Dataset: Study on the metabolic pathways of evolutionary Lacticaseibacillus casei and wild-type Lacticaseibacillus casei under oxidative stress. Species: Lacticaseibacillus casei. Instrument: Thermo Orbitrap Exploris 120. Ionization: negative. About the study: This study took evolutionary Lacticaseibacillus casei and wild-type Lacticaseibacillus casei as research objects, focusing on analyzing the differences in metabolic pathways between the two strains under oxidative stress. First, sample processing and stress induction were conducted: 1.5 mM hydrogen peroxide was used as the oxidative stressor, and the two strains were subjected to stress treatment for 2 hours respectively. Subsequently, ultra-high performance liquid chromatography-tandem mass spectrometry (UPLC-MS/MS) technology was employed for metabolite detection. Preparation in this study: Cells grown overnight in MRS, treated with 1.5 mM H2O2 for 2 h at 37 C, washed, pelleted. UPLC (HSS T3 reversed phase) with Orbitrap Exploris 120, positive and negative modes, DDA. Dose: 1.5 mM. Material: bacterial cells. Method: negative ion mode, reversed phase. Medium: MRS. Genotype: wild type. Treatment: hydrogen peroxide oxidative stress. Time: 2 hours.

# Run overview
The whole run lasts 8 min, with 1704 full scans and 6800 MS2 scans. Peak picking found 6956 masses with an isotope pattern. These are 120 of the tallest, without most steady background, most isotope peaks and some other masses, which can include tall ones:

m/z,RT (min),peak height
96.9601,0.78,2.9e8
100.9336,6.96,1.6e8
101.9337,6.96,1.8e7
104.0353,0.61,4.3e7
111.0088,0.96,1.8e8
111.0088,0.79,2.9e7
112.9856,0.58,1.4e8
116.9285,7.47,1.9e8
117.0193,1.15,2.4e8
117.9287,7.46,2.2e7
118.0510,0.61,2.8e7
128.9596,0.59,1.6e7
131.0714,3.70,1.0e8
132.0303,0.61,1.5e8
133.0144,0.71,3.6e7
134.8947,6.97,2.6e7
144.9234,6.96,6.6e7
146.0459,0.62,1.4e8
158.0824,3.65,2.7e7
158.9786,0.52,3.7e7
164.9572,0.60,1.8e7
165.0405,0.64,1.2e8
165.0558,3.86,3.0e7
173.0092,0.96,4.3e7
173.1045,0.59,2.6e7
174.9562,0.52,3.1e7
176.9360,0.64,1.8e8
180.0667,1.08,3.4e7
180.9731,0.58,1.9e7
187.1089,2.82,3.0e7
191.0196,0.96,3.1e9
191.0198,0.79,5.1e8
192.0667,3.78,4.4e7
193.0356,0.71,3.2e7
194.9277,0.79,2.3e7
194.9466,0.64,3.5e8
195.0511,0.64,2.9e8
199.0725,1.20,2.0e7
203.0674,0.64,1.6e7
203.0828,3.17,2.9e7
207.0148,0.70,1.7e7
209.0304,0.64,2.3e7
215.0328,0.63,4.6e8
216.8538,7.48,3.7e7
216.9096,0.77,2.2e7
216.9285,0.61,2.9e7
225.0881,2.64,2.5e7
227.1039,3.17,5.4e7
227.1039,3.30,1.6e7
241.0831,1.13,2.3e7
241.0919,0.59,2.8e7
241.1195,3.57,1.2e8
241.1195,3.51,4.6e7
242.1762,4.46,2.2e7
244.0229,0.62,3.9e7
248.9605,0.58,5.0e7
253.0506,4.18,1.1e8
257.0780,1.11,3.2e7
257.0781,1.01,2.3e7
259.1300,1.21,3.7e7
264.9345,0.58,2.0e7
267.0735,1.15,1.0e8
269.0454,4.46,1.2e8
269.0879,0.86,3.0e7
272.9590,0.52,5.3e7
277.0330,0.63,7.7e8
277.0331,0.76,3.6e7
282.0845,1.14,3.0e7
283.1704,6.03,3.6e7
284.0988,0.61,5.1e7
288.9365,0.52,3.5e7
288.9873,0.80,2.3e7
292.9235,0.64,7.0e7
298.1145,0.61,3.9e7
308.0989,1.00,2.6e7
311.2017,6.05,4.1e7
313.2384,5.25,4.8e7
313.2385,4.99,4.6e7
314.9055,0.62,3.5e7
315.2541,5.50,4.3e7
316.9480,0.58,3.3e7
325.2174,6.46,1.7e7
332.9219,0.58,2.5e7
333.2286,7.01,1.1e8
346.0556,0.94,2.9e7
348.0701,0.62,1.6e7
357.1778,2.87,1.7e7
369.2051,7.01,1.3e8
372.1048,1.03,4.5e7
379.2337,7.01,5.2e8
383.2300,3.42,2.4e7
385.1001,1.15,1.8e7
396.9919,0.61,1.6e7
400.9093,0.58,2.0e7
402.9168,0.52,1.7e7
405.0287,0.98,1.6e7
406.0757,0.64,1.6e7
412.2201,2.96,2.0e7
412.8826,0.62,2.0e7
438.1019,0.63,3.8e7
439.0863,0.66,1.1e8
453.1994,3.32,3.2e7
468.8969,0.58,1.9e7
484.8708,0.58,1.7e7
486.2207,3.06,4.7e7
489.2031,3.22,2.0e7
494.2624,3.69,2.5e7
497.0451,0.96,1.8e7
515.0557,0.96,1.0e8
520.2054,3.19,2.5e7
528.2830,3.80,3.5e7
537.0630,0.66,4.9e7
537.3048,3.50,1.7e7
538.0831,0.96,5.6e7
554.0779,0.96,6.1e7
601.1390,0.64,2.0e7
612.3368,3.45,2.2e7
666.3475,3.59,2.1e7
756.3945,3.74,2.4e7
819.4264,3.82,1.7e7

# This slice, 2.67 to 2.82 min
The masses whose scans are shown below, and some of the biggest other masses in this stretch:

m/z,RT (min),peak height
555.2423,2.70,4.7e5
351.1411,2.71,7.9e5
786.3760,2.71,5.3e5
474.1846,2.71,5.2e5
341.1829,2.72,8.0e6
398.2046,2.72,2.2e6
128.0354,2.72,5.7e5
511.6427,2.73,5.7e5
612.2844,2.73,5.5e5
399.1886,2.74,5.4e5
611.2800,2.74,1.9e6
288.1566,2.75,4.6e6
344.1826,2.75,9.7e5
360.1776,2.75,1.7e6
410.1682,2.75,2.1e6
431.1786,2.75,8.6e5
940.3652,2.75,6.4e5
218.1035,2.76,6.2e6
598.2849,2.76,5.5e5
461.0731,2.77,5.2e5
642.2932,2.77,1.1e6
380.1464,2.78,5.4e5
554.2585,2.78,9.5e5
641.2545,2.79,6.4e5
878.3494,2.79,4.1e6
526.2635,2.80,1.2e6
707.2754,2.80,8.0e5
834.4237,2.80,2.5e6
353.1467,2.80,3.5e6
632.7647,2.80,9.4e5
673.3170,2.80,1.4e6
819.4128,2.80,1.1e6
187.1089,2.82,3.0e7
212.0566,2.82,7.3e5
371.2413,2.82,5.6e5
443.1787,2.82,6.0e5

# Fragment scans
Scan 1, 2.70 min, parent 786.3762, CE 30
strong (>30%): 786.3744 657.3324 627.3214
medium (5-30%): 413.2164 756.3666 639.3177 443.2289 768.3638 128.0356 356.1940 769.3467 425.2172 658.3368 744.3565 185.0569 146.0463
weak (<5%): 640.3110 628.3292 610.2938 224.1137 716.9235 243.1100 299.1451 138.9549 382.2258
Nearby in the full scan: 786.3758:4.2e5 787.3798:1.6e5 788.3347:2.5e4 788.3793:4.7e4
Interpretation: Losses from the precursor: CH2O to 756.3666, C5H7NO3 to 657.3324. By mass alone: 146.0463 C5H8NO4-, 128.0356 C5H6NO3-.

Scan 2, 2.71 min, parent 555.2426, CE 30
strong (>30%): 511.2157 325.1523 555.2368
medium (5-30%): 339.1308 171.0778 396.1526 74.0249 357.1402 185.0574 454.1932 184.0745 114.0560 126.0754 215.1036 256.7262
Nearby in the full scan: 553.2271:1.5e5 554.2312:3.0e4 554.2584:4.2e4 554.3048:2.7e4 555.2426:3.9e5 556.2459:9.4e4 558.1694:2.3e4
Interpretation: [M-H]- of C23H36N6O10; a weak lead is CC(O)C(NC(=O)C(CCC(=O)O)NC(=O)C1CCCN1C(=O)CN)C(=O)N1CCCC1C(=O)NCC(=O)O or something close to it. Estimated probability 0.51.
Peak assignments: m/z 555.2368 precursor; m/z 511.2157 C21H31N6O9-; m/z 454.1932 C19H28N5O8-; m/z 396.1526 C16H22N5O7-; m/z 325.1523 C14H21N4O5-; m/z 215.1036 C9H15N2O4-; m/z 171.0778 C7H11N2O3-; m/z 114.0560 C5H8NO2-; m/z 74.0249 C2H4NO2-

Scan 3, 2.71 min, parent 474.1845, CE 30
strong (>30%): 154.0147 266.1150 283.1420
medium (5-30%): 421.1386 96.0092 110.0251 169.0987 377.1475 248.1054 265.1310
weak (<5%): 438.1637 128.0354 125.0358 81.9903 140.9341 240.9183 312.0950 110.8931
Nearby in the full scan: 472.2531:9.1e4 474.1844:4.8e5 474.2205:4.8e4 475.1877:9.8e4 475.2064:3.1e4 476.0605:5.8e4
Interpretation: Tentative formulas, best first: C18H28N5O10- 0.42. By mass alone: 169.0987 C8H13N2O2-, 154.0147 C6H4NO4-, 110.0251 C5H4NO2-, 96.0092 C4H2NO2-.

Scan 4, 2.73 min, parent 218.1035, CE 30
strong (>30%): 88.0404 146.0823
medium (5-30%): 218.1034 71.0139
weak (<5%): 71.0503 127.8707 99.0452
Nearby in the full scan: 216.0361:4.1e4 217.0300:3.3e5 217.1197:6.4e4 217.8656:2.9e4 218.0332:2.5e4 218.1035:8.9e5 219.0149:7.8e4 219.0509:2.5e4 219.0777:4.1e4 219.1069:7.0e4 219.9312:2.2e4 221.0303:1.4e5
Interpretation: [M-H]-, C9H17NO5, CC(C)(CO)C(O)C(=O)NCCC(=O)O, pantothenic acid [level 2].
Peak assignments: m/z 218.1034 precursor; m/z 146.0823 C6H12NO3-; m/z 99.0452 C5H7O2-; m/z 88.0404 C3H6NO2-; m/z 71.0503 C4H7O-; m/z 71.0139 C3H3O2-

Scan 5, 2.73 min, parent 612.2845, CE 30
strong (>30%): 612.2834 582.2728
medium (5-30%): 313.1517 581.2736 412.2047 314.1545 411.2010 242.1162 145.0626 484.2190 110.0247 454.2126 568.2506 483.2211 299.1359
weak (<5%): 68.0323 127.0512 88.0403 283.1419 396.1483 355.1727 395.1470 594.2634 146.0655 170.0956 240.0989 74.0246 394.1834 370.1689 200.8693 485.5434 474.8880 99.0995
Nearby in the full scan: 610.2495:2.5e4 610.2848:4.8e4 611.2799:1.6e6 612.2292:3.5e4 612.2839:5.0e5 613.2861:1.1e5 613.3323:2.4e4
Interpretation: Likely formula C25H40N8O10 ([M-H]-, ion C25H39N8O10-). The selected precursor is its M+1 isotope peak. Estimated probability 0.71.

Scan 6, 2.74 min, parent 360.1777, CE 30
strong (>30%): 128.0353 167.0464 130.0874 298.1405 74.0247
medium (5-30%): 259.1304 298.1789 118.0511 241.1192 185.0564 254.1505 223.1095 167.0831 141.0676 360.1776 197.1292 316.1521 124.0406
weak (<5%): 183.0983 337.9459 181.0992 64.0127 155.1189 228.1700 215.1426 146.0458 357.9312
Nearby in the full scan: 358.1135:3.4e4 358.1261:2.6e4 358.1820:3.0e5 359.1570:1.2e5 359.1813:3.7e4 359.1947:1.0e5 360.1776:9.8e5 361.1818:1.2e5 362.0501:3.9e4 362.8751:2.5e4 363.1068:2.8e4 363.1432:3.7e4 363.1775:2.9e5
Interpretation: Likely formula C15H27N3O7 ([M-H]-, ion C15H26N3O7-). Estimated probability 1.00.
Peak assignments: m/z 360.1776 precursor; m/z 316.1521 C13H22N3O6-; m/z 298.1405 C13H20N3O5-; m/z 259.1304 C11H19N2O5-; m/z 254.1505 C12H20N3O3-; m/z 241.1192 C11H17N2O4-; m/z 223.1095 C11H15N2O3-; m/z 197.1292 C10H17N2O2-; m/z 185.0564 C7H9N2O4-; m/z 167.0831 C8H11N2O2-; m/z 167.0464 C7H7N2O3-; m/z 141.0676 C6H9N2O2-; m/z 130.0874 C6H12NO2-; m/z 128.0353 C5H6NO3-; m/z 124.0406 C6H6NO2-; m/z 118.0511 C4H8NO3-; m/z 74.0247 C2H4NO2-

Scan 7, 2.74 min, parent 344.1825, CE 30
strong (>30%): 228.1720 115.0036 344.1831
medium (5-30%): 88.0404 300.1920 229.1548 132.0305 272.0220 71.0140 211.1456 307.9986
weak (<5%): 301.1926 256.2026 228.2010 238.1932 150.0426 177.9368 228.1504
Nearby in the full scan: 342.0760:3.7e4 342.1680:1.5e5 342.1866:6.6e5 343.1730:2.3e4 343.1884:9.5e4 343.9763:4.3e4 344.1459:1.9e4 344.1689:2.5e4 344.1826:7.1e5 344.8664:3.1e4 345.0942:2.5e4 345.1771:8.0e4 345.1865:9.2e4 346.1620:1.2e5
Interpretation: Ion formula C15H26N3O6-; adduct and structure open. Estimated probability 1.00.
Peak assignments: m/z 344.1831 precursor; m/z 228.1720 C11H22N3O2-; m/z 211.1456 C11H19N2O2-; m/z 132.0305 C4H6NO4-; m/z 115.0036 C4H3O4-; m/z 88.0404 C3H6NO2-; m/z 71.0140 C3H3O2-

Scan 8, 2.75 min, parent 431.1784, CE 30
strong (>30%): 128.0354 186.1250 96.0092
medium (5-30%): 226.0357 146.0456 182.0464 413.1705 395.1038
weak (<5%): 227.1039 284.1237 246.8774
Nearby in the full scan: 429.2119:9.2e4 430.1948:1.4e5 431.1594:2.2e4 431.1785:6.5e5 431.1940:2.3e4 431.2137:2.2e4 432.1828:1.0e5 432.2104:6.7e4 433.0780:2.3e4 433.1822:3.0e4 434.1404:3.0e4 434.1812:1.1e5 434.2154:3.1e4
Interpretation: Ion formula C17H27N4O9-; adduct and structure open. Estimated probability 1.00. Class: Polypeptides.
Peak assignments: m/z 227.1039 C10H15N2O4-; m/z 226.0357 C9H8NO6-; m/z 186.1250 C8H16N3O2-; m/z 182.0464 C8H8NO4-; m/z 146.0456 C5H8NO4-; m/z 128.0354 C5H6NO3-; m/z 96.0092 C4H2NO2-

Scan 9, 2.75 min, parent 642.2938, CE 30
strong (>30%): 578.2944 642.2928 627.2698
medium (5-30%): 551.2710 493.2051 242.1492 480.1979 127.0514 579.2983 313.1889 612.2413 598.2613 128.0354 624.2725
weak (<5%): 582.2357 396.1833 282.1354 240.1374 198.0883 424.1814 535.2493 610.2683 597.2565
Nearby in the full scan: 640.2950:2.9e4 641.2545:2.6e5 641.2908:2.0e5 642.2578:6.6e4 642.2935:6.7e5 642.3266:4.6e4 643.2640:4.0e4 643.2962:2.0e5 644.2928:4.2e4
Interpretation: By mass alone: 128.0354 C5H6NO3-, 127.0514 C5H7N2O2-.

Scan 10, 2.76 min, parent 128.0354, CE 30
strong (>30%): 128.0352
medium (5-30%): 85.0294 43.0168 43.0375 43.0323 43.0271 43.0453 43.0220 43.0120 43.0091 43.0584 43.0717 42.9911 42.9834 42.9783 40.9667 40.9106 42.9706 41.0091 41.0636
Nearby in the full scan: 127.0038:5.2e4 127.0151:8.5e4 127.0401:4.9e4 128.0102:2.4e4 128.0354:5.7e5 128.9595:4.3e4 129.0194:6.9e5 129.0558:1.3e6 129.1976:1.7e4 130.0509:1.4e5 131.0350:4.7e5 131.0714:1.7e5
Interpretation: Ion formula C5H6NO3-; adduct and structure open. May be an in-source fragment. Much of the strong signal is not assigned to this ion.

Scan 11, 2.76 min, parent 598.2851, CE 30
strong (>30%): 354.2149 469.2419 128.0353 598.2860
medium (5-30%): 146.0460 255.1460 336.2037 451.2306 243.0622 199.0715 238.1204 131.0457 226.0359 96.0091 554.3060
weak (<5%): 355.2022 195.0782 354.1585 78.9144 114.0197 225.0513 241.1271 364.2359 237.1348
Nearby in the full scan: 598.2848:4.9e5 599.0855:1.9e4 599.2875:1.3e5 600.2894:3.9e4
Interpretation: Likely formula C25H41N7O10 ([M-H]-, ion C25H40N7O10-). Estimated probability 0.99.
Structure candidates for C25H41N7O10 [M-H]-, most likely first: CC(C)C(NC(=O)C(CCCCN)NC(=O)C1CCC(=O)N1)C(=O)NC(CC(N)=O)C(=O)NC(CCC(=O)O)C(=O)O (in silico) (0.14); not listed (0.86)
Peak assignments: m/z 598.2860 precursor; m/z 469.2419 C20H33N6O7-; m/z 355.2022 C21H27N2O3-; m/z 354.2149 C16H28N5O4-; m/z 255.1460 C11H19N4O3-; m/z 243.0622 C9H11N2O6-; m/z 238.1204 C11H16N3O3-; m/z 226.0359 C9H8NO6-; m/z 195.0782 C9H11N2O3-; m/z 146.0460 C5H8NO4-; m/z 131.0457 C4H7N2O3-; m/z 128.0353 C5H6NO3-; m/z 96.0091 C4H2NO2-

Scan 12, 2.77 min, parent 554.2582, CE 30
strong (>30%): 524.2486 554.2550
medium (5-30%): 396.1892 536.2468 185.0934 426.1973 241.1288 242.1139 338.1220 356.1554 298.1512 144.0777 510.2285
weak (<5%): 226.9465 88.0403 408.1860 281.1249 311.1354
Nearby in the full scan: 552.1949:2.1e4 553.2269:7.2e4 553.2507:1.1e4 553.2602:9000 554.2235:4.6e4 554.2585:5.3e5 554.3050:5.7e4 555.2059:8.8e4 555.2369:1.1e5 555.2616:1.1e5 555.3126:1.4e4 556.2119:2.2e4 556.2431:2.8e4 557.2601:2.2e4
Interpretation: Likely formula C23H37N7O9 ([M-H]-, ion C23H36N7O9-). Estimated probability 0.99.
Peak assignments: m/z 554.2550 precursor; m/z 536.2468 C23H34N7O8-; m/z 524.2486 C22H34N7O8-; m/z 396.1892 C17H26N5O6-; m/z 338.1220 C12H16N7O5-; m/z 242.1139 C10H16N3O4-; m/z 241.1288 C9H21O7-; m/z 185.0934 C8H13N2O3-; m/z 144.0777 C5H10N3O2-; m/z 88.0403 C3H6NO2-

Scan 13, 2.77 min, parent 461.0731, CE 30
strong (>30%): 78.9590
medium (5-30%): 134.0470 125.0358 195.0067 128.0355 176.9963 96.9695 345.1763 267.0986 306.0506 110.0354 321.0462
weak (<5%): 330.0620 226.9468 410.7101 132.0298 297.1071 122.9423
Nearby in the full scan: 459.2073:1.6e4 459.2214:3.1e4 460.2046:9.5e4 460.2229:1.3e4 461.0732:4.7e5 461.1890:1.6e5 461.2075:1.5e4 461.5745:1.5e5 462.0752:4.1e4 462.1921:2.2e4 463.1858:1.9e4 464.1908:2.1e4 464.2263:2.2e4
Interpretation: By mass alone: 134.0470 C5H4N5-, 128.0355 C5H6NO3-, 125.0358 C5H5N2O2-. Often a marker: 134.0470 (deprotonated adenine); isomers are possible.

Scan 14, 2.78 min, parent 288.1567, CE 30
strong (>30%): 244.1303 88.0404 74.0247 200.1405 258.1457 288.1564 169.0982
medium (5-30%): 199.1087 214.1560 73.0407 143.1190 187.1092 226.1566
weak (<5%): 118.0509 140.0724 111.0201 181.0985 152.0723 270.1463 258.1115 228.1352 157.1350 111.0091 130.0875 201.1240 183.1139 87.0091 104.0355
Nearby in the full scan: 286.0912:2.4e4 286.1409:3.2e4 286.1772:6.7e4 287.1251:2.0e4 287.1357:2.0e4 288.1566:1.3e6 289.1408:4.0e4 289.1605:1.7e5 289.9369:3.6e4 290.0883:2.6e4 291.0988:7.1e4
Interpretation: Likely formula C12H23N3O5 ([M-H]-, ion C12H22N3O5-). Estimated probability 0.99.
Peak assignments: m/z 288.1564 precursor; m/z 258.1457 C11H20N3O4-; m/z 244.1303 C10H18N3O4-; m/z 226.1566 C11H20N3O2-; m/z 214.1560 C10H20N3O2-; m/z 200.1405 C9H18N3O2-; m/z 199.1087 C9H15N2O3-; m/z 187.1092 C8H15N2O3-; m/z 169.0982 C8H13N2O2-; m/z 143.1190 C7H15N2O-; m/z 88.0404 C3H6NO2-; m/z 74.0247 C2H4NO2-; m/z 73.0407 C2H5N2O-

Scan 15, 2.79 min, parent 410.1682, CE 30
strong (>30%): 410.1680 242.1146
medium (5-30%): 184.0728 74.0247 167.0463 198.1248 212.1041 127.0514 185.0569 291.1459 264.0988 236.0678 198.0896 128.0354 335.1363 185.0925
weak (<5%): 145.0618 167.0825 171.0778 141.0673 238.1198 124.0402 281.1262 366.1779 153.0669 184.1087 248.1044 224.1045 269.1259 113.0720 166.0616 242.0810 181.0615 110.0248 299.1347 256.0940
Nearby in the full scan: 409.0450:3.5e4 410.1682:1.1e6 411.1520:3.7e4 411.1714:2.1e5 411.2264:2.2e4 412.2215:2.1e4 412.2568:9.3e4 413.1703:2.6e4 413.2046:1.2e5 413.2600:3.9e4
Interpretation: Likely formula C17H25N5O7 ([M-H]-, ion C17H24N5O7-). Estimated probability 0.98. Class: Polypeptides.
Structure candidates for C17H25N5O7 [M-H]-, most likely first: CC(NC(=O)C1CCCN1C(=O)CNC(=O)C1CCC(=O)N1)C(=O)NCC(=O)O (in silico) (0.19); not listed (0.81)
Peak assignments: m/z 410.1680 precursor; m/z 366.1779 C16H24N5O5-; m/z 335.1363 C15H19N4O5-; m/z 281.1262 C12H17N4O4-; m/z 264.0988 C12H14N3O4-; m/z 242.1146 C10H16N3O4-; m/z 238.1198 C11H16N3O3-; m/z 236.0678 C10H10N3O4-; m/z 212.1041 C9H14N3O3-; m/z 198.1248 C9H16N3O2-; m/z 198.0896 C10H14O4-•; m/z 185.0925 C8H13N2O3-; m/z 185.0569 C7H9N2O4-; m/z 184.0728 C7H10N3O3-; m/z 171.0778 C7H11N2O3-; m/z 167.0825 C8H11N2O2-; m/z 167.0463 C7H7N2O3-; m/z 145.0618 C5H9N2O3-; m/z 141.0673 C6H9N2O2-; m/z 128.0354 C5H6NO3-; m/z 127.0514 C5H7N2O2-; m/z 124.0402 C6H6NO2-; m/z 74.0247 C2H4NO2-

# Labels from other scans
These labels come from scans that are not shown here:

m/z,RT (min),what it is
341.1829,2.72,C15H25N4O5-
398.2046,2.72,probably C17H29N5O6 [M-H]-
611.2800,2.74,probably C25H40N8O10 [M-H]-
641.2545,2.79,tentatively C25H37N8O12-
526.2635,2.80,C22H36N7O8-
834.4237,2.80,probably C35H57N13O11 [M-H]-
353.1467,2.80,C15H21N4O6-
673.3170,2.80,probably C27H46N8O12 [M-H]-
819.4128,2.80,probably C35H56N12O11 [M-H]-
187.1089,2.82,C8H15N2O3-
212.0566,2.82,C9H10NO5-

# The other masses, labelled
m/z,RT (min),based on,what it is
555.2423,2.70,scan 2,"tentatively CC(O)C(NC(=O)C(CCC(=O)O)NC(=O)C1CCCN1C(=O)CN)C(=O)N1CCCC1C(=O)NCC(=O)O or an isomer, C23H36N6O10 [M-H]-"
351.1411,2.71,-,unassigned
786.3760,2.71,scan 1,unassigned
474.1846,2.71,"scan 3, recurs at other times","unassigned (perhaps background, or a peak's tail)"
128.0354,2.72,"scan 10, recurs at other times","probably C5H6NO3- (the spectrum may be mixed) (perhaps background, or a peak's tail)"
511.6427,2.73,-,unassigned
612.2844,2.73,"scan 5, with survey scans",probably an isotope peak of 611.2800
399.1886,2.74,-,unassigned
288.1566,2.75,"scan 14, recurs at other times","probably C12H23N3O5 [M-H]- (perhaps background, or a peak's tail)"
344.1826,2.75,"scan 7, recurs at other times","C15H26N3O6- (perhaps background, or a peak's tail)"
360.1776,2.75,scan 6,probably C15H27N3O7 [M-H]-
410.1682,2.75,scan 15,probably C17H25N5O7 [M-H]-
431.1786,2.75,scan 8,C17H27N4O9-
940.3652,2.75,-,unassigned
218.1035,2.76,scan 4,"putatively pantothenic acid, C9H17NO5 [M-H]-"
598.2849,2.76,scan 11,probably C25H41N7O10 [M-H]-
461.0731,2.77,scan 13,unassigned
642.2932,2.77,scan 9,unassigned
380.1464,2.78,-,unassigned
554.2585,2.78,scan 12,probably C23H37N7O9 [M-H]-
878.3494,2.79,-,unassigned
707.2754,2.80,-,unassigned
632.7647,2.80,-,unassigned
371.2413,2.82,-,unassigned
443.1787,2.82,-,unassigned